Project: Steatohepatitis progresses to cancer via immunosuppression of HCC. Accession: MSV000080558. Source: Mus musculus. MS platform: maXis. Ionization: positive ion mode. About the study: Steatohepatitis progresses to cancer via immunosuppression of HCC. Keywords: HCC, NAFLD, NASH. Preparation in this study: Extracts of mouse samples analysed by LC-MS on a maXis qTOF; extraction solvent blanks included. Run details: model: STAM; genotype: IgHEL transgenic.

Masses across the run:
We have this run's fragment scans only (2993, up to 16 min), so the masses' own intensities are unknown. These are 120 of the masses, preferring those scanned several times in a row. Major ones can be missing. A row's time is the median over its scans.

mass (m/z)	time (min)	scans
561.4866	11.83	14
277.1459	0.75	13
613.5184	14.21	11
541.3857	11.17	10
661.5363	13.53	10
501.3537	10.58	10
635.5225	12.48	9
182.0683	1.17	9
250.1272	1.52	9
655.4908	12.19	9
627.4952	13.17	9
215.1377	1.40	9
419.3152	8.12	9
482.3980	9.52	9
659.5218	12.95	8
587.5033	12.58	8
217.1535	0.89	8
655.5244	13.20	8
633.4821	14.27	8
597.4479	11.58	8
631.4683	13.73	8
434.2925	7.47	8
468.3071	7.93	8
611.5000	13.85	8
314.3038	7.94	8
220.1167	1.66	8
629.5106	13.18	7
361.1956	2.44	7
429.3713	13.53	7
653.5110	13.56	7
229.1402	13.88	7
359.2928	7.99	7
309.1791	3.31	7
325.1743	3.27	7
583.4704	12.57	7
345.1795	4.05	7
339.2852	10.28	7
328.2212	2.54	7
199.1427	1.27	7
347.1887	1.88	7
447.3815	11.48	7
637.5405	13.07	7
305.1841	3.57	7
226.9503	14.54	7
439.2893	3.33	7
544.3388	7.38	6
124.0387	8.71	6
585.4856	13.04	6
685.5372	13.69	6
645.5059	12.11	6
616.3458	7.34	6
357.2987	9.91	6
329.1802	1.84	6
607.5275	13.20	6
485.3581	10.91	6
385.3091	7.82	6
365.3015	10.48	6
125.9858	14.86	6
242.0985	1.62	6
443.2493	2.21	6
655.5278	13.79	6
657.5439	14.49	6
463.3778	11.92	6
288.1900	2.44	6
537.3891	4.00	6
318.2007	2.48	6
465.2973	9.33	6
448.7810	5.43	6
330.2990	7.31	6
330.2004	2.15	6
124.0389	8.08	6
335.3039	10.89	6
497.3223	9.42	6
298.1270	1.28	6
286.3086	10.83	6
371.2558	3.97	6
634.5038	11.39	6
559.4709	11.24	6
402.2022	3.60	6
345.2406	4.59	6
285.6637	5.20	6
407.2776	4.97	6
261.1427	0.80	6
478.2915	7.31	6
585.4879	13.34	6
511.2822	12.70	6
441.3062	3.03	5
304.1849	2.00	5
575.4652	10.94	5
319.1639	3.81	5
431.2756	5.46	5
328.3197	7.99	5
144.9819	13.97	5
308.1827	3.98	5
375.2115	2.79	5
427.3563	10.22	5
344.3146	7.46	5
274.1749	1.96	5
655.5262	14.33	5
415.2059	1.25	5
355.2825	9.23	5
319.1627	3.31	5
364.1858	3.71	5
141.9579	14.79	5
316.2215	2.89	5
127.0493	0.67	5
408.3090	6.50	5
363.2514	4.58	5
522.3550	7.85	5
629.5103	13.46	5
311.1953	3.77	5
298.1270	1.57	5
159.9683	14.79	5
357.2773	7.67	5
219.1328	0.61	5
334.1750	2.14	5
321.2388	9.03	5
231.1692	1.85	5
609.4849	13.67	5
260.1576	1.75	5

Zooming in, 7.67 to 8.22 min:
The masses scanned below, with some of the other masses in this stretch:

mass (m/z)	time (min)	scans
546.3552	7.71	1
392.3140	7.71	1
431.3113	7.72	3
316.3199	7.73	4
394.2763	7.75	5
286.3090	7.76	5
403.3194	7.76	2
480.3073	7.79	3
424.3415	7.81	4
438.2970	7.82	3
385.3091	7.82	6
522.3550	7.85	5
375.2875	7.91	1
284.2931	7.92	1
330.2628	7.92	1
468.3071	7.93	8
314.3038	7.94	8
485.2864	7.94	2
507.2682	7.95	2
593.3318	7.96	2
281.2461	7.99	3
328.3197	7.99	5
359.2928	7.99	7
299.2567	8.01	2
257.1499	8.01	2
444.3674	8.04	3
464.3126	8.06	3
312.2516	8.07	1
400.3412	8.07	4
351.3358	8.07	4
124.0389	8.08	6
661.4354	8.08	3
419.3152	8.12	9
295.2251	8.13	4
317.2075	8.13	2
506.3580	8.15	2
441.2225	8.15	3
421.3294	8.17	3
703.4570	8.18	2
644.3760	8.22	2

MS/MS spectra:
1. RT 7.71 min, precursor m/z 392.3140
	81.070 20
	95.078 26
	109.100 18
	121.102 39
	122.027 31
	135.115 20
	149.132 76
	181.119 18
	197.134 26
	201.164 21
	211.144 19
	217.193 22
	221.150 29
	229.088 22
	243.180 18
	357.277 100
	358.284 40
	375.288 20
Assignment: The ion is C24H42NO3+.

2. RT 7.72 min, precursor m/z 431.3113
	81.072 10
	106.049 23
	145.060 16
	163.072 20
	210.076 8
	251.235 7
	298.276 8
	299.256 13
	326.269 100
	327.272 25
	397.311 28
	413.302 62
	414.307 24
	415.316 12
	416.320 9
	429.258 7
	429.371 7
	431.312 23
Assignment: Likely formula C22H42N2O6 ([M+H]+, ion C22H43N2O6+). Estimated probability 0.94. Class: Carboxylic acids and derivatives.
Peak formulas, by exact mass:
  431.312: C22H43N2O6+ (precursor)
  413.302: C22H41N2O5+ (loss of H2O)
  326.269: C19H36NO3+
  299.256: C18H35O3+
  251.235: C17H31O+
  210.076: C10H12NO4+
  163.072: C5H11N2O4+
  145.060: C5H9N2O3+
  106.049: C3H8NO3+
Possible structures for C22H42N2O6 [M+H]+ (probability):
  0.46 N-3-hydroxy-13-methyl-hexadecanoyl glycyl-serine, CC(C)CCCCCCCCCCCC(O)CC(=O)NCC(=O)NC(CO)C(=O)O
  0.04 CCCCCCCCCCCCCCC(O)CC(=O)NCC(=O)NC(CO)C(=O)O (in silico)
  0.50 none of these

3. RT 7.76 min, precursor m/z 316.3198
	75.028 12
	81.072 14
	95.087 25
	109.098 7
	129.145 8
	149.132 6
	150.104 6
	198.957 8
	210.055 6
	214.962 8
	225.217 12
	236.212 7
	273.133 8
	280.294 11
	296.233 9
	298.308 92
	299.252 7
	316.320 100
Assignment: The ion is C19H42NO2+. Estimated probability 0.93.
Peak formulas, by exact mass:
  298.308: C19H40NO+ (loss of H2O)
  149.132: C11H17+

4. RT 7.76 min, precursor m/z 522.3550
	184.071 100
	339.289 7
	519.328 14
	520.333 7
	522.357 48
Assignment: The ion is C26H53NO7P+. Estimated probability 1.00.
Peak formulas, by exact mass:
  522.357: C26H53NO7P+ (precursor)
  339.289: C21H39O3+
  184.071: C5H15NO4P+

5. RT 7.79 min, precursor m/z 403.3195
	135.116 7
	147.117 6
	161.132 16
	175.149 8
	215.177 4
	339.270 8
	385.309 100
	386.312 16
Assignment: The ion is C26H43O3+. Estimated probability 1.00.
Peak formulas, by exact mass:
  385.309: C26H41O2+ (loss of H2O)
  339.270: C24H35O+
  215.177: C16H23+
  161.132: C12H17+
  147.117: C11H15+
  135.116: C10H15+

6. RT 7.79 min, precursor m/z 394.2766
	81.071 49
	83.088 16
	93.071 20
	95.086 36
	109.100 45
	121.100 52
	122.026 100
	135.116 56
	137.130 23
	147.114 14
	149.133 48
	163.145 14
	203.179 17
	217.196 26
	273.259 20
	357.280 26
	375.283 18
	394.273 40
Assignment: Likely formula C23H39NO2S ([M+H]+, ion C23H40NO2S+). Estimated probability 0.96.
Peak formulas, by exact mass:
  394.273: C23H40NO2S+ (precursor)
  273.259: C17H37S+
  217.196: C16H25+
  203.179: C15H23+
  149.133: C11H17+
  135.116: C10H15+
  122.026: C3H8NO2S+
  121.100: C9H13+
  109.100: C8H13+
  95.086: C7H11+
  81.071: C6H9+
Possible structures for C23H39NO2S [M+H]+ (probability):
  0.45 S-geranylgeranyl-cysteine, CC(C)=CCCC(C)=CCCC(C)=CCCC(C)=CCSCC(N)C(=O)O
  0.06 CC(C)=CCCC(C)=CCC(C=C(C)CCC=C(C)C)SCC(N)C(=O)O
  0.06 CC(C)=CCCC(C)=CCCC(C)=CCCC(C)=CCNC(CS)C(=O)O
  0.43 none of these

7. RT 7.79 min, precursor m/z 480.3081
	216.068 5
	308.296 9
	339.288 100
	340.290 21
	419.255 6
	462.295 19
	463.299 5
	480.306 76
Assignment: Lipid: LPE 18:1 (C23H46NO7P, [M+H]+). The chain is known only by its carbons and double bonds.
Peak formulas, by exact mass:
  480.306: C23H47NO7P+ (precursor)
  462.295: C23H45NO6P+ (loss of H2O)
  419.255: C21H40O6P+ (loss of C2H7NO)
  339.288: C21H39O3+
  308.296: C20H38NO+

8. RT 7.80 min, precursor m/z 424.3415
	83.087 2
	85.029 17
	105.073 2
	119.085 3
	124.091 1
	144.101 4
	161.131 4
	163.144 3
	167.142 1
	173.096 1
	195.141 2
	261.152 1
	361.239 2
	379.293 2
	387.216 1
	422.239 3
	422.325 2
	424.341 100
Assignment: The ion is C25H46NO4+. Estimated probability 0.97. Class: Fatty Acyls.
Peak formulas, by exact mass:
  424.341: C25H46NO4+ (precursor)
  173.096: C12H13O+
  167.142: C11H19O+
  161.131: C12H17+
  144.101: C7H14NO2+
  119.085: C9H11+
  85.029: C4H5O2+

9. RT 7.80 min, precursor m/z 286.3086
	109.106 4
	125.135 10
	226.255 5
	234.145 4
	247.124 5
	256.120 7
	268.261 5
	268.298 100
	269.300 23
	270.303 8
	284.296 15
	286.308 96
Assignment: Likely formula C18H39NO ([M+H]+, ion C18H40NO+). Estimated probability 0.92.
Peak formulas, by exact mass:
  286.308: C18H40NO+ (precursor)
  268.298: C18H38N+ (loss of H2O)

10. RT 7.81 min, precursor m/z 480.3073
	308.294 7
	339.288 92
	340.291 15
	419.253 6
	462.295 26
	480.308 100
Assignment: lysophosphatidylethanolamine; LPE 18:1; C23H46NO7P; [M+H]+. The chain is known only by its carbons and double bonds.
Peak formulas, by exact mass:
  480.308: C23H47NO7P+ (precursor)
  462.295: C23H45NO6P+ (loss of H2O)
  419.253: C21H40O6P+ (loss of C2H7NO)
  339.288: C21H39O3+
  308.294: C20H38NO+

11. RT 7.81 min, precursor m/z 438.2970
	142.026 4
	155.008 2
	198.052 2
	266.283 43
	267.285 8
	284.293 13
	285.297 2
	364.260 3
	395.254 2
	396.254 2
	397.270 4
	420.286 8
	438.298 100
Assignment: Tentative: LPE O-16:1 (C21H44NO6P, [M+H]+).
Peak formulas, by exact mass:
  438.298: C21H45NO6P+ (precursor)
  420.286: C21H43NO5P+ (loss of H2O)
  364.260: C18H39NO4P+ (loss of C3H6O2)
  284.293: C18H38NO+
  266.283: C18H36N+
  198.052: C5H13NO5P+
  142.026: C2H9NO4P+

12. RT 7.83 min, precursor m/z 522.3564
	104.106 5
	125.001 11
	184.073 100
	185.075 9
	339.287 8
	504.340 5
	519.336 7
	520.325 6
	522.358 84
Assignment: Level 3: LPC 18:1 | C26H52NO7P | [M+H]+. Double-bond position and branching are not determined.
Peak formulas, by exact mass:
  522.358: C26H53NO7P+ (precursor)
  504.340: C26H51NO6P+ (loss of H2O)
  339.287: C21H39O3+
  184.073: C5H15NO4P+
  104.106: C5H14NO+

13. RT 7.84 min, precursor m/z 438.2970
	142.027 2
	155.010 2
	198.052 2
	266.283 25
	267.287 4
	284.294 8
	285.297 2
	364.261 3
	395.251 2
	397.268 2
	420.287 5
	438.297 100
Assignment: Level 3: C21H44NO6P | [M+H]+ | LPE O-16:1 or isomer. The chain is known only by its carbons and double bonds.
Peak formulas, by exact mass:
  438.297: C21H45NO6P+ (precursor)
  420.287: C21H43NO5P+ (loss of H2O)
  364.261: C18H39NO4P+ (loss of C3H6O2)
  284.294: C18H38NO+
  266.283: C18H36N+
  198.052: C5H13NO5P+
  155.010: C3H8O5P+

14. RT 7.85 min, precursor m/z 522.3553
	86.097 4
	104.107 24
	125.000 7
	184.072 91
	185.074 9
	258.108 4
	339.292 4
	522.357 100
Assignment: [M+H]+ of LPC 18:1, C26H52NO7P (rule-based lipid annotation).
Peak formulas, by exact mass:
  522.357: C26H53NO7P+ (precursor)
  258.108: C8H21NO6P+
  184.072: C5H15NO4P+
  125.000: C2H6O4P+
  104.107: C5H14NO+
  86.097: C5H12N+

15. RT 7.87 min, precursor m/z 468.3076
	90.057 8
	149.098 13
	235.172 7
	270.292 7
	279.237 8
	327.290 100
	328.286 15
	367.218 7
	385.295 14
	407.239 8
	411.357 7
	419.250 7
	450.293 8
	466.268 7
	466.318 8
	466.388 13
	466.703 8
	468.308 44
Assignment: LPE 17:0, C22H46NO7P, [M+H]+; lysophosphatidylethanolamine by its class-specific fragments. The spectrum gives chain length, not branching or attachment site.
Peak formulas, by exact mass:
  468.308: C22H47NO7P+ (precursor)
  450.293: C22H45NO6P+ (loss of H2O)
  327.290: C20H39O3+

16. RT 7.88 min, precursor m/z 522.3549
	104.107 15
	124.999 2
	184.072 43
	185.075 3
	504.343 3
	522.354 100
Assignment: lysophosphatidylcholine; LPC 18:1; C26H52NO7P; [M+H]+. The chain is known only by its carbons and double bonds.
Peak formulas, by exact mass:
  522.354: C26H53NO7P+ (precursor)
  504.343: C26H51NO6P+ (loss of H2O)
  184.072: C5H15NO4P+
  124.999: C2H6O4P+
  104.107: C5H14NO+

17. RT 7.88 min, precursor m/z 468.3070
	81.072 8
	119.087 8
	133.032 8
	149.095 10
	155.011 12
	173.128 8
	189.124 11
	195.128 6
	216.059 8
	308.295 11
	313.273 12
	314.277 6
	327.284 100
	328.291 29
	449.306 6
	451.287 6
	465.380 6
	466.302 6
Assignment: lysophosphatidylethanolamine; LPE 17:0; C22H46NO7P; [M+H]+.
Peak formulas, by exact mass:
  313.273: C19H37O3+
  308.295: C20H38NO+
  149.095: C10H13O+

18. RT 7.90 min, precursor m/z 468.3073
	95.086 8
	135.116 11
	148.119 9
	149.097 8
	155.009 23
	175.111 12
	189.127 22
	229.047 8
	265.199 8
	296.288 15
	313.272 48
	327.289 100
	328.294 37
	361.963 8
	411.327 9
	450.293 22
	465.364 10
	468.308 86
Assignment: LPE 17:0, C22H46NO7P, [M+H]+; lysophosphatidylethanolamine by its class-specific fragments.
Peak formulas, by exact mass:
  468.308: C22H47NO7P+ (precursor)
  450.293: C22H45NO6P+ (loss of H2O)
  327.289: C20H39O3+
  313.272: C19H37O3+
  189.127: C13H17O+
  175.111: C12H15O+
  155.009: C3H8O5P+
  149.097: C10H13O+
  135.116: C10H15+
  95.086: C7H11+

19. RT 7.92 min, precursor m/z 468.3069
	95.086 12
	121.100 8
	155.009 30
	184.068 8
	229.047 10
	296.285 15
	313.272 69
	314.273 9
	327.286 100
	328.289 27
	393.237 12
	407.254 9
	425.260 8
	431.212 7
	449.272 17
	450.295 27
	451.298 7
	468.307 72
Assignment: The ion is C22H47NO7P+. Estimated probability 0.99.
Peak formulas, by exact mass:
  468.307: C22H47NO7P+ (precursor)
  450.295: C22H45NO6P+ (loss of H2O)
  407.254: C20H40O6P+ (loss of C2H7NO)
  393.237: C19H38O6P+ (loss of C3H9NO)
  327.286: C20H39O3+
  313.272: C19H37O3+
  155.009: C3H8O5P+
  121.100: C9H13+
  95.086: C7H11+

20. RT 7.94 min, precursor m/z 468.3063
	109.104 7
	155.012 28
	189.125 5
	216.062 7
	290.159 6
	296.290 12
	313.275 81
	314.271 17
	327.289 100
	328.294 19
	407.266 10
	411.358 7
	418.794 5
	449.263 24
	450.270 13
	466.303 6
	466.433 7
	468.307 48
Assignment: Level 3: LPE 17:0 | C22H46NO7P | [M+H]+. Branching and the place of the chain on the backbone are not determined.
Peak formulas, by exact mass:
  468.307: C22H47NO7P+ (precursor)
  327.289: C20H39O3+
  216.062: C5H15NO6P+
  189.125: C13H17O+

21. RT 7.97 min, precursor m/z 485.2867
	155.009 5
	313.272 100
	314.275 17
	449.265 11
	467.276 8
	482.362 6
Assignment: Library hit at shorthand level: LPG 16:0 | C22H45O9P | [M+H]+.
Peak formulas, by exact mass:
  449.265: C22H42O7P+ (loss of 2 H2O)
  313.272: C19H37O3+
  155.009: C3H8O5P+

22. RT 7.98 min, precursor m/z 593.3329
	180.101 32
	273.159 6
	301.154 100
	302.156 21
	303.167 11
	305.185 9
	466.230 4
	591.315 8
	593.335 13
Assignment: Likely formula C33H44N4O6 ([M+H]+, ion C33H45N4O6+). Estimated probability 0.97.
Peak formulas, by exact mass:
  593.335: C33H45N4O6+ (precursor)
  466.230: C26H32N3O5+
  305.185: C17H25N2O3+
  301.154: C17H21N2O3+
  273.159: C16H21N2O2+
  180.101: C10H14NO2+
Possible structures for C33H44N4O6 [M+H]+ (probability):
  0.45 Urobilinogen, CCC1=C(C)C(Cc2[nH]c(Cc3[nH]c(CC4NC(=O)C(C)=C4CC)c(C)c3CCC(=O)O)c(CCC(=O)O)c2C)NC1=O
  0.55 none of these

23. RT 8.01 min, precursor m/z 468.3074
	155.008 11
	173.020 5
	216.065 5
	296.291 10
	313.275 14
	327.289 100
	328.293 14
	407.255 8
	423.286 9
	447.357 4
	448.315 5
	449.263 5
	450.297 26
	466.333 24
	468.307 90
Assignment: Fragments are those of a lysophosphatidylethanolamine. Mass fits LPE 17:0, C22H46NO7P, as [M+H]+. Branching and the place of the chain on the backbone are not determined.
Peak formulas, by exact mass:
  468.307: C22H47NO7P+ (precursor)
  450.297: C22H45NO6P+ (loss of H2O)
  423.286: C21H44O6P+ (loss of CH3NO)
  407.255: C20H40O6P+ (loss of C2H7NO)
  327.289: C20H39O3+
  313.275: C19H37O3+
  173.020: C3H10O6P+

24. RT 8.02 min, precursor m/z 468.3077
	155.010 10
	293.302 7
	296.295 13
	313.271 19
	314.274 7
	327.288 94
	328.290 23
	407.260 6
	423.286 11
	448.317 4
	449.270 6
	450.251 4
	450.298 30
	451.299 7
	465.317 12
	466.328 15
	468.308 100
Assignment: LPE 17:0, C22H46NO7P, [M+H]+; lysophosphatidylethanolamine by its class-specific fragments. The spectrum gives chain length, not branching or attachment site.
Peak formulas, by exact mass:
  468.308: C22H47NO7P+ (precursor)
  450.298: C22H45NO6P+ (loss of H2O)
  423.286: C21H44O6P+ (loss of CH3NO)
  327.288: C20H39O3+
  313.271: C19H37O3+
  296.295: C19H38NO+
  155.010: C3H8O5P+

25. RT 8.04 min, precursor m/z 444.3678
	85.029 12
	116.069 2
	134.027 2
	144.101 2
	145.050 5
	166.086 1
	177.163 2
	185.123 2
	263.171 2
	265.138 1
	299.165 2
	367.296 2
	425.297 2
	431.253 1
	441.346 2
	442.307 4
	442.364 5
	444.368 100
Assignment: CAR 18:0;O, C25H49NO5, [M+H]+; acylcarnitine by its class-specific fragments. Only the carbons, unsaturation and extra oxygens of the chain are known.
Peak formulas, by exact mass:
  444.368: C25H50NO5+ (precursor)
  177.163: C13H21+
  166.086: C9H12NO2+
  145.050: C6H9O4+
  144.101: C7H14NO2+
  116.069: C5H10NO2+
  85.029: C4H5O2+

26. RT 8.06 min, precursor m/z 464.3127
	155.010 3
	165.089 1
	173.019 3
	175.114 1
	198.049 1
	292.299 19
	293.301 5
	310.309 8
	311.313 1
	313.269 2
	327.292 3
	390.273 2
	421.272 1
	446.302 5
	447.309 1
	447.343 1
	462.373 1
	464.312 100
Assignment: Likely formula C23H46NO6P ([M+H]+, ion C23H47NO6P+). Estimated probability 0.93.
Peak formulas, by exact mass:
  464.312: C23H47NO6P+ (precursor)
  446.302: C23H45NO5P+ (loss of H2O)
  421.272: C21H42O6P+ (loss of C2H5N)
  390.273: C20H41NO4P+ (loss of C3H6O2)
  310.309: C20H40NO+
  292.299: C20H38N+
  155.010: C3H8O5P+
Possible structures for C23H46NO6P [M+H]+ (probability):
  0.14 CCCCCC=CCC=CCCCCCCCCNCCOP(=O)(O)OCC(O)CO (in silico)
  0.86 none of these

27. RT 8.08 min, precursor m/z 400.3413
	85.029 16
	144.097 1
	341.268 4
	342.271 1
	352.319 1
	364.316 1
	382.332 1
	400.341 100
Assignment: The ion is C23H46NO4+. Estimated probability 1.00.
Peak formulas, by exact mass:
  400.341: C23H46NO4+ (precursor)
  382.332: C23H44NO3+ (loss of H2O)
  352.319: C22H42NO2+ (loss of CH4O2)
  341.268: C20H37O4+ (loss of C3H9N)
  85.029: C4H5O2+

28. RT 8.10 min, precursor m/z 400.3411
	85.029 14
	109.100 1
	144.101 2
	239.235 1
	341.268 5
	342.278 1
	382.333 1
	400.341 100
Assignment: Lipid: CAR 16:0 (C23H45NO4, [M+H]+). Branching and the place of the chain on the backbone are not determined.
Peak formulas, by exact mass:
  400.341: C23H46NO4+ (precursor)
  382.333: C23H44NO3+ (loss of H2O)
  341.268: C20H37O4+ (loss of C3H9N)
  239.235: C16H31O+
  144.101: C7H14NO2+
  109.100: C8H13+
  85.029: C4H5O2+

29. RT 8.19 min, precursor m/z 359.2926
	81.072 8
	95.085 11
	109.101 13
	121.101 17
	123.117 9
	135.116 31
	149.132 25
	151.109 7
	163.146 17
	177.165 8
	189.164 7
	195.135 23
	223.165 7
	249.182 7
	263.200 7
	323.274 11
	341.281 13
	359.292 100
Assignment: [M+H-H2O]+ of C24H40O3; best candidate, uncertain: Lithocholic acid, CC(CCC(=O)O)C1CCC2C3CCC4CC(O)CCC4(C)C3CCC12C. Estimated probability 0.52.
Peak formulas, by exact mass:
  359.292: C24H39O2+ (precursor)
  341.281: C24H37O+ (loss of H2O)
  323.274: C24H35+ (loss of 2 H2O)
  263.200: C17H27O2+ (loss of C7H12)
  249.182: C16H25O2+
  189.164: C14H21+
  163.146: C12H19+
  149.132: C11H17+
  135.116: C10H15+
  123.117: C9H15+
  121.101: C9H13+
  109.101: C8H13+
  95.085: C7H11+
Possible structures for C24H40O3 [M+H-H2O]+ (probability):
  0.52 Lithocholic acid, CC(CCC(=O)O)C1CCC2C3CCC4CC(O)CCC4(C)C3CCC12C
  0.04 CC(CCC(=O)O)C1CCC2C3CCC4(O)CCCCC4(C)C3CCC12C
  0.04 CC(CCC(=O)O)C1CCC2C3CCC4CCCC(O)C4(C)C3CCC12C
  0.40 none of these

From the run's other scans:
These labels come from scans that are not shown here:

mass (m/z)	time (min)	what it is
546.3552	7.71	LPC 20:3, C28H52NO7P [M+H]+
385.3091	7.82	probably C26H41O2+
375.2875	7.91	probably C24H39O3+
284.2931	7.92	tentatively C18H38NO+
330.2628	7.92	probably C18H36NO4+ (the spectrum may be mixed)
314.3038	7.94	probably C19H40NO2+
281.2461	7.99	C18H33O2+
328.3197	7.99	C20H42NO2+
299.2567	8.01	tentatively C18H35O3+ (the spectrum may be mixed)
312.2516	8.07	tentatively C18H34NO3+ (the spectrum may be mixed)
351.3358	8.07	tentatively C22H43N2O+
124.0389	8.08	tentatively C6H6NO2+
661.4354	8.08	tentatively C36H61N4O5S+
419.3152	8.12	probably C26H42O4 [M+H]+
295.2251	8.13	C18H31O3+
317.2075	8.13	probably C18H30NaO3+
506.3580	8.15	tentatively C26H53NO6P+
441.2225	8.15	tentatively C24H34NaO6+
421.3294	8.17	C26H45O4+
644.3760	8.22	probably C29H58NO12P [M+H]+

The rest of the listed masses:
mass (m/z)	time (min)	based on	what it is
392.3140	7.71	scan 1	probably C24H42NO3+
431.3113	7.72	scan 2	probably C22H42N2O6 [M+H]+
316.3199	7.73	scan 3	C19H42NO2+
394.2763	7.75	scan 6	probably C23H39NO2S [M+H]+
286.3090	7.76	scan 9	probably C18H39NO [M+H]+
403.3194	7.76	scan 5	C26H43O3+
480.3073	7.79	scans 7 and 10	LPE 18:1, C23H46NO7P [M+H]+
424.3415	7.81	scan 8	C25H46NO4+
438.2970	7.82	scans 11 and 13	tentatively LPE O-16:1 or an isomer, C21H44NO6P [M+H]+
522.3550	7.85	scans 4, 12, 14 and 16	LPC 18:1, C26H52NO7P [M+H]+
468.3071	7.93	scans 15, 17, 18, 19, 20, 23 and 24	LPE 17:0, C22H46NO7P [M+H]+
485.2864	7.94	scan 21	putatively LPG 16:0, C22H45O9P [M+H]+
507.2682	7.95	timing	probably [M+Na]+ of the molecule that gives 485.2864 (putatively LPG 16:0)
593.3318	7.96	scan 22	probably C33H44N4O6 [M+H]+
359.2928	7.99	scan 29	tentatively Lithocholic acid, C24H40O3 [M+H-H2O]+
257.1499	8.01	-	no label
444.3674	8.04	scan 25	CAR 18:0;O, C25H49NO5 [M+H]+
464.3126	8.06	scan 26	probably C23H46NO6P [M+H]+
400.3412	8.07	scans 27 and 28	CAR 16:0, C23H45NO4 [M+H]+
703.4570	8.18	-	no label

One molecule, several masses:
- At 7.94 min, 2 masses probably come from one molecule, putatively LPG 16:0 (C22H45O9P): 485.2864 [M+H]+ and 507.2682 [M+Na]+.